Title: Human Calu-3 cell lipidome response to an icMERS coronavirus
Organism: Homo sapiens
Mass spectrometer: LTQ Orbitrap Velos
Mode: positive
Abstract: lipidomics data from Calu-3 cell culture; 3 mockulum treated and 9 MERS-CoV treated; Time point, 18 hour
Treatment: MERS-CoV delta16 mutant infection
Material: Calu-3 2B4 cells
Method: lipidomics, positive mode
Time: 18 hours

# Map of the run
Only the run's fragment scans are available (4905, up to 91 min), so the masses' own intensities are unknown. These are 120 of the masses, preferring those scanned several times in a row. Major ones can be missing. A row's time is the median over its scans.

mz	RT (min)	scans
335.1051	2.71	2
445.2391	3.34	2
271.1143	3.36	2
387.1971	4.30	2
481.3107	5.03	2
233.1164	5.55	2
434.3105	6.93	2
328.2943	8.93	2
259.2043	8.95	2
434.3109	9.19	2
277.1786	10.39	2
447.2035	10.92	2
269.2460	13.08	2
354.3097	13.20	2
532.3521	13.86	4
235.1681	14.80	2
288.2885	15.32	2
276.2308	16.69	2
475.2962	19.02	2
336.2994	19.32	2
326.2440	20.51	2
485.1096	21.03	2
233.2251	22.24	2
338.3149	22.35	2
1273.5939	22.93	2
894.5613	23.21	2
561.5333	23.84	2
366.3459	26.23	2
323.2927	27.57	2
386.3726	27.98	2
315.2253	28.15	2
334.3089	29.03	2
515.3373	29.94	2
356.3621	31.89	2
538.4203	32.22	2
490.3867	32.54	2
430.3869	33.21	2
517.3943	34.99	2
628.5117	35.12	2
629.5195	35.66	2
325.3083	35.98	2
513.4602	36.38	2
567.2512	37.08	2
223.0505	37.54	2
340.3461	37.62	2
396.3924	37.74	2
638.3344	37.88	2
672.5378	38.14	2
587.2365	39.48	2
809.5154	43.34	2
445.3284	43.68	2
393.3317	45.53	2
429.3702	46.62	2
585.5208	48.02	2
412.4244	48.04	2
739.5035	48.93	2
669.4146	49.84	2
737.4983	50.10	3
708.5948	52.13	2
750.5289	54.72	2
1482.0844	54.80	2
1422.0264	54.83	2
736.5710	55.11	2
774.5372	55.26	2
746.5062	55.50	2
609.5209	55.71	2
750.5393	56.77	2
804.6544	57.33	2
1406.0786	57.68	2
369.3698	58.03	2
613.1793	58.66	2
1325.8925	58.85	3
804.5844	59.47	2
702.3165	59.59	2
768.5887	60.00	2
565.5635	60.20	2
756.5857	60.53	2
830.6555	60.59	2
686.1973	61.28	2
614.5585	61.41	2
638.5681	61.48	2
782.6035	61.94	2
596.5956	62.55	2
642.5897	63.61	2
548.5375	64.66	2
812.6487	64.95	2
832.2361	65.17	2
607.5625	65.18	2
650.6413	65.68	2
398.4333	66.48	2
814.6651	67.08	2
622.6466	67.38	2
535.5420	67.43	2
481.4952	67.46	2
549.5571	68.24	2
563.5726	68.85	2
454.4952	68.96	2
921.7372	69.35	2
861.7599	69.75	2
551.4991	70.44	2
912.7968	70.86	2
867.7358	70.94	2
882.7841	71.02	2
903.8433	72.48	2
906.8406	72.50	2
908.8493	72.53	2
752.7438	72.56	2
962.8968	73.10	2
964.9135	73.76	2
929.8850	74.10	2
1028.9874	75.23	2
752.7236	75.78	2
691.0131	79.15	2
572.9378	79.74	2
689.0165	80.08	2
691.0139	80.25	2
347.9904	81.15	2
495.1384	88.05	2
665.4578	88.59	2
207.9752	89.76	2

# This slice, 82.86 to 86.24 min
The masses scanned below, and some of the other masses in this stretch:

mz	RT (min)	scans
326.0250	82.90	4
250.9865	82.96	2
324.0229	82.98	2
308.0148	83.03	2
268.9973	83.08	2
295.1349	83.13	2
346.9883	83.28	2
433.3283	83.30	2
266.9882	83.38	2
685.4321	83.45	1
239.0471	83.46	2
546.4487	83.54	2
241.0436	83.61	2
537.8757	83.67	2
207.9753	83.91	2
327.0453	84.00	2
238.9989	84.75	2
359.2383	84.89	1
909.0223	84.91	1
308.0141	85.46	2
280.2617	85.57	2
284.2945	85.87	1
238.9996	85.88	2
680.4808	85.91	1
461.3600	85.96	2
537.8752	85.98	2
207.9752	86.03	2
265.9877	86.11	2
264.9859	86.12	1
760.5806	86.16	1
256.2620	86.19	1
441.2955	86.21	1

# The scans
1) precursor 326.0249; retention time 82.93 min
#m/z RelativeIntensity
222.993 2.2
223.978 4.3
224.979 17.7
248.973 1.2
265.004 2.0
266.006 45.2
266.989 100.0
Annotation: Mass differences fit C2H4O2 to 266.006. Formula candidates: C12H12N3O4S2+, score 0.84. If right, neutral C12H11N3O4S2, [M+H]+. Assuming C12H12N3O4S2+: assigned ions: 266.989 C10H7N2O3S2+, 266.006 C10H8N3O2S2+, 224.979 C8H5N2O2S2+, 223.978 C4H6N3O4S2+.

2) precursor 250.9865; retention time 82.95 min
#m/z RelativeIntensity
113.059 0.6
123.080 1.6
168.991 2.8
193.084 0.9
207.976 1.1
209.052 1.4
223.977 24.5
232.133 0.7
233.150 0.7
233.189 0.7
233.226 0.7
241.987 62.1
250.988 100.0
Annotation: Likely inorganic or metal-containing ion. Confidence 0.80.

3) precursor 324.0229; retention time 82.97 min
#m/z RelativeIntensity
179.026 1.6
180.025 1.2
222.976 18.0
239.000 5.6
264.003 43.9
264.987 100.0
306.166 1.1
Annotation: Mass differences fit C2H4O2 to 264.003. Formula candidates: C11H12NNaO7P+, score 0.37.

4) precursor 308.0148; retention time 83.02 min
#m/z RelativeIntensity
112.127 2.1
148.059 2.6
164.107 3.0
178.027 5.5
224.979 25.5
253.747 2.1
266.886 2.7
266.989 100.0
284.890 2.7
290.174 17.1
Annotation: Formula candidates: C9H11NO9P+, score 0.77; C11H11KNO7+, score 0.08. If right, neutral C9H10NO9P, [M+H]+. Assuming C9H11NO9P+: assigned ions: 266.989 C7H8O9P+, 224.979 C5H6O8P+, 178.027 C5H9NO4P+.

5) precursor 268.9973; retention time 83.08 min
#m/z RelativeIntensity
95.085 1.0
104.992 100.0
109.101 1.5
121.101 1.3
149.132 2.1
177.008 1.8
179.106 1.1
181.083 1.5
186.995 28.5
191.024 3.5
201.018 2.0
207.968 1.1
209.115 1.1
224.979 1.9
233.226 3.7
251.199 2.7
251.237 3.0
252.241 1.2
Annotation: Reads as salt cluster ion (C6H9O6Na4+). Confidence 0.97.

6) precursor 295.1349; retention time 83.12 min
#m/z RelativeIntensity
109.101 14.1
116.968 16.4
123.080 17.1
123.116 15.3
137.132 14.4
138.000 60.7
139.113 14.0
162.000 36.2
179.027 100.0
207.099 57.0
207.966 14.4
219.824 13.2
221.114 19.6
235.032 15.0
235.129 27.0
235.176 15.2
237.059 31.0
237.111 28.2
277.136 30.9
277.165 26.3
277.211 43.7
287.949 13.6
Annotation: Fragments with one fitting formula: 137.132 C10H17+, 123.116 C9H15+, 109.101 C8H13+.

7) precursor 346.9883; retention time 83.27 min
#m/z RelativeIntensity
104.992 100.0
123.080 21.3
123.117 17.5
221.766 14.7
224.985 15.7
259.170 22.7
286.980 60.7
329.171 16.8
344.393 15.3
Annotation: Fragments with one fitting formula: 123.117 C9H15+, 123.080 C8H11O+.

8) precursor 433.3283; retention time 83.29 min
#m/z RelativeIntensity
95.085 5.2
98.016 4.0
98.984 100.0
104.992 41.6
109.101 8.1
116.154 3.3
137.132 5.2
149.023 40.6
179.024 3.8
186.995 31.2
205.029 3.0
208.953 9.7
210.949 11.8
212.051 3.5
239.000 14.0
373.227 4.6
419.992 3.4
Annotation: Ion formula C27H45O4+; adduct and structure open. This scan alone may not settle the call.

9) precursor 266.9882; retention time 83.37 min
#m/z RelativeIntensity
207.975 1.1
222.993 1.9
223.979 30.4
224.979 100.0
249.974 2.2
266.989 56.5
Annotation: Likely inorganic or metal-containing ion. Confidence 0.80.

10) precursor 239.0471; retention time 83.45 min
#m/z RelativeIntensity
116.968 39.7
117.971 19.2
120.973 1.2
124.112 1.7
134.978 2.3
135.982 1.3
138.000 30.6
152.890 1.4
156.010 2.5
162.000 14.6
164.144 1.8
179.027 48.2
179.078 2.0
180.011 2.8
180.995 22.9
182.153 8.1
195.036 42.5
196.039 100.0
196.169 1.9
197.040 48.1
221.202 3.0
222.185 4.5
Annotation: Likely inorganic or metal-containing ion. This scan alone may not settle the call. Confidence 0.78.

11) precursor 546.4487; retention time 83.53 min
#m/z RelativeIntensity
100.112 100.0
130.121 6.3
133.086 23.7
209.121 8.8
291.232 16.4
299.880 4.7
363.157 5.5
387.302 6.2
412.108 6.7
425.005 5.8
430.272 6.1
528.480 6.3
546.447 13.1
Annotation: Tentative composition C34H60NO4+. This scan alone may not settle the call. Confidence 0.78.
Fragment ions:
- 100.112 C6H14N+
- 291.232 C19H31O2+
- 546.447 C34H60NO4+ (precursor)

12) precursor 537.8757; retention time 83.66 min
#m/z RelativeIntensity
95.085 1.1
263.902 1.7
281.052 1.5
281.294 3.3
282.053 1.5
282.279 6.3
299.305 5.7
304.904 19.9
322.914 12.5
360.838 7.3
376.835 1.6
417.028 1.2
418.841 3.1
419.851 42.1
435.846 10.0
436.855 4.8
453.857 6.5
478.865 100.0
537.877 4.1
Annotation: Likely inorganic or metal-containing ion. Confidence 0.80.

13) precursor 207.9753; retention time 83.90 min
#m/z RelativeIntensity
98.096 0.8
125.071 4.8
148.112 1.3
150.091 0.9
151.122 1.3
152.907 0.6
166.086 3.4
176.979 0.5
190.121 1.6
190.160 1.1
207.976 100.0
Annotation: No annotation.

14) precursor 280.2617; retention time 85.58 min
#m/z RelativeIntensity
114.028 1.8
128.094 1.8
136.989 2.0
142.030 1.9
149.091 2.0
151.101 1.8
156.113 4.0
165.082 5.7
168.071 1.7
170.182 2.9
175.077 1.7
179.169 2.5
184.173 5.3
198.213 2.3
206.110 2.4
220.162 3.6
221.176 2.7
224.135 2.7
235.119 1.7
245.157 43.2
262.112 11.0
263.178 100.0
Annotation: Ion formula C18H34NO+; adduct and structure open. This scan alone may not settle the call. Some main peaks are unassigned, so the spectrum may be mixed.

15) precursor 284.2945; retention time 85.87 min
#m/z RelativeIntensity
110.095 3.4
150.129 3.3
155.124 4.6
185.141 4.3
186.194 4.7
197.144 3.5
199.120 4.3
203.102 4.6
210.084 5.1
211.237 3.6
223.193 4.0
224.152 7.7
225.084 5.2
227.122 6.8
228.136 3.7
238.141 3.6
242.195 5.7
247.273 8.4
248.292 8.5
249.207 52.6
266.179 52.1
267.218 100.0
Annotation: Tentative composition C18H38NO+. This scan alone may not settle the call. Some main peaks are unassigned, so the spectrum may be mixed.

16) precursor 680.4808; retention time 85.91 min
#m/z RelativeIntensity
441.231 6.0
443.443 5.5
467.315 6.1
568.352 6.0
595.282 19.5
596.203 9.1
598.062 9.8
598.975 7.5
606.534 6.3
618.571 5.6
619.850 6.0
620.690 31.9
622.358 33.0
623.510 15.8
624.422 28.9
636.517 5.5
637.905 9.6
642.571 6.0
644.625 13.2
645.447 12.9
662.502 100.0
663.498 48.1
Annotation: Mass differences fit H2O + NH3 to 645.447, C4H8 to 624.422.

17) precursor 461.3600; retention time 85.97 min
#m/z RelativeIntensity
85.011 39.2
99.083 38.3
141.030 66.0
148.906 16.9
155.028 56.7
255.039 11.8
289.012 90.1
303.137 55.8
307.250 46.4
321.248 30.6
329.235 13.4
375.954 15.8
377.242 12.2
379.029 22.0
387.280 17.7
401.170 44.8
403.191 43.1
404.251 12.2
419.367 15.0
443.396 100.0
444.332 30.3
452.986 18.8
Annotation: Tentative composition C29H49O4+. This scan alone may not settle the call. Some main peaks are unassigned, so the spectrum may be mixed.

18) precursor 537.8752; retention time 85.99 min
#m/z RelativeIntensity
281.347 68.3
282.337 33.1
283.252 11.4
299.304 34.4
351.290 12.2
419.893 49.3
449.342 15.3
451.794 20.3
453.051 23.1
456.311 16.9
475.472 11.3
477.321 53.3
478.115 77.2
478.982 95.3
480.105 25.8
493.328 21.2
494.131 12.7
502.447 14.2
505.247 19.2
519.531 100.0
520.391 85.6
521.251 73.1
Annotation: Likely inorganic or metal-containing ion. This scan alone may not settle the call. Confidence 0.78.

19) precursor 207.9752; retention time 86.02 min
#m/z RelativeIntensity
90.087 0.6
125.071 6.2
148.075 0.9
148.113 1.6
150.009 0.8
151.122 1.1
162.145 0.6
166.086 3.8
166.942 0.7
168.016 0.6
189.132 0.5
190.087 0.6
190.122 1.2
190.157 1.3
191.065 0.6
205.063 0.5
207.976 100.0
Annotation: No annotation.

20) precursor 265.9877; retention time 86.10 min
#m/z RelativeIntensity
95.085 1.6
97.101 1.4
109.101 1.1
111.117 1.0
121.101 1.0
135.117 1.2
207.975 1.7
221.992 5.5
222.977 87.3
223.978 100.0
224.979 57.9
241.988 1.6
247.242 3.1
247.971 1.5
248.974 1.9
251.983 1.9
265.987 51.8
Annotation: Likely inorganic or metal-containing ion. Confidence 0.80.

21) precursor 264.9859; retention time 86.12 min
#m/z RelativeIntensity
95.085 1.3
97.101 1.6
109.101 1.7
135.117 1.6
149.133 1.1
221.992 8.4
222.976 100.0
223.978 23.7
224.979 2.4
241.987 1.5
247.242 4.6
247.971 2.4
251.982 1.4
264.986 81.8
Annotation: Mass differences fit C2H2O to 222.976. Formula candidates: C4H11O9P2+, score 0.17.

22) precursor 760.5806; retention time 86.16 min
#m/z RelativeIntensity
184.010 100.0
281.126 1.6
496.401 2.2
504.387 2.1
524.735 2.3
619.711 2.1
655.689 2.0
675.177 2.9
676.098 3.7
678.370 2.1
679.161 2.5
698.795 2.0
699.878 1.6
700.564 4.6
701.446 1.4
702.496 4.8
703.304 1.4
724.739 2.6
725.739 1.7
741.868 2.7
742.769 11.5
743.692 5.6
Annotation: Tentative composition C42H83NO8P+.

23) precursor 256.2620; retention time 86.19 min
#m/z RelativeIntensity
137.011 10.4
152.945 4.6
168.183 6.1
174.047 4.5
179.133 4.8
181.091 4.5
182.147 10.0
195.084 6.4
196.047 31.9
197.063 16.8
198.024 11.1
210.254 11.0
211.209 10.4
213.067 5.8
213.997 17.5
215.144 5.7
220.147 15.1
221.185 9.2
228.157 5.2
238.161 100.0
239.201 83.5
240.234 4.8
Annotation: Tentative composition C16H34NO+. Some main peaks are unassigned, so the spectrum may be mixed.

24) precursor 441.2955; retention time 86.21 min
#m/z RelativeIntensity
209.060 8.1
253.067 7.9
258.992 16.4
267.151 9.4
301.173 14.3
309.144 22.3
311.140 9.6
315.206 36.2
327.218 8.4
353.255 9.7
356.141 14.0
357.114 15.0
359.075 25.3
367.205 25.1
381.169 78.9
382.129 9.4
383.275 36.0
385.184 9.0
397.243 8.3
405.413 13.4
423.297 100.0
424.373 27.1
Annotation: Tentative composition C26H42NaO4+. Another ion of the same compound would help confirm this.

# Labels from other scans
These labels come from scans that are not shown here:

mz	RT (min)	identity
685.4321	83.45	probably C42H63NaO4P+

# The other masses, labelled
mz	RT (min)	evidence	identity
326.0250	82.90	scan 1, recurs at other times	unlabelled (perhaps background, or a peak's tail)
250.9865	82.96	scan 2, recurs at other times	probably an inorganic or metal-containing ion (perhaps background, or a peak's tail)
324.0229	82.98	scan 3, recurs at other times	unlabelled (perhaps background, or a peak's tail)
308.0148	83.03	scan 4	unlabelled
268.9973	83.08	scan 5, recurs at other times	probably a salt cluster ion (perhaps background, or a peak's tail)
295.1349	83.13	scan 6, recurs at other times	unlabelled (perhaps background, or a peak's tail)
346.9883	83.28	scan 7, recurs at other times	unlabelled (perhaps background, or a peak's tail)
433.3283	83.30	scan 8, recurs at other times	probably C27H45O4+ (perhaps background, or a peak's tail)
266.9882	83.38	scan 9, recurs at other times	probably an inorganic or metal-containing ion (perhaps background, or a peak's tail)
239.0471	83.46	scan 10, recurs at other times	probably an inorganic or metal-containing ion (perhaps background, or a peak's tail)
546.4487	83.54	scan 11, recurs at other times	tentatively C34H60NO4+ (perhaps background, or a peak's tail)
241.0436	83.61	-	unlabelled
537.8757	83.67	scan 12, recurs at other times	probably an inorganic or metal-containing ion (perhaps background, or a peak's tail)
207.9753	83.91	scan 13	unlabelled
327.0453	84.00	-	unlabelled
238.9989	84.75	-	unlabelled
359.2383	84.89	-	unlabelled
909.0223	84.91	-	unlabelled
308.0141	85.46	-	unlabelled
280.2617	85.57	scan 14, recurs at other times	probably C18H34NO+ (the spectrum may be mixed) (perhaps background, or a peak's tail)
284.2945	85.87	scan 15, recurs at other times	tentatively C18H38NO+ (the spectrum may be mixed) (perhaps background, or a peak's tail)
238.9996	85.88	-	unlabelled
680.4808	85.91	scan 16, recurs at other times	unlabelled (perhaps background, or a peak's tail)
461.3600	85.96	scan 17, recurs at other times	tentatively C29H49O4+ (the spectrum may be mixed) (perhaps background, or a peak's tail)
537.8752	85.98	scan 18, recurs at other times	probably an inorganic or metal-containing ion (perhaps background, or a peak's tail)
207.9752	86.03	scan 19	unlabelled
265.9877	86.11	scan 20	probably an inorganic or metal-containing ion
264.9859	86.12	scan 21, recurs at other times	unlabelled (perhaps background, or a peak's tail)
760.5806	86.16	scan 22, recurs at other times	tentatively C42H83NO8P+ (perhaps background, or a peak's tail)
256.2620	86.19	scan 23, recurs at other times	tentatively C16H34NO+ (the spectrum may be mixed) (perhaps background, or a peak's tail)
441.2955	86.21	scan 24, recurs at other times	tentatively C26H42NaO4+ (perhaps background, or a peak's tail)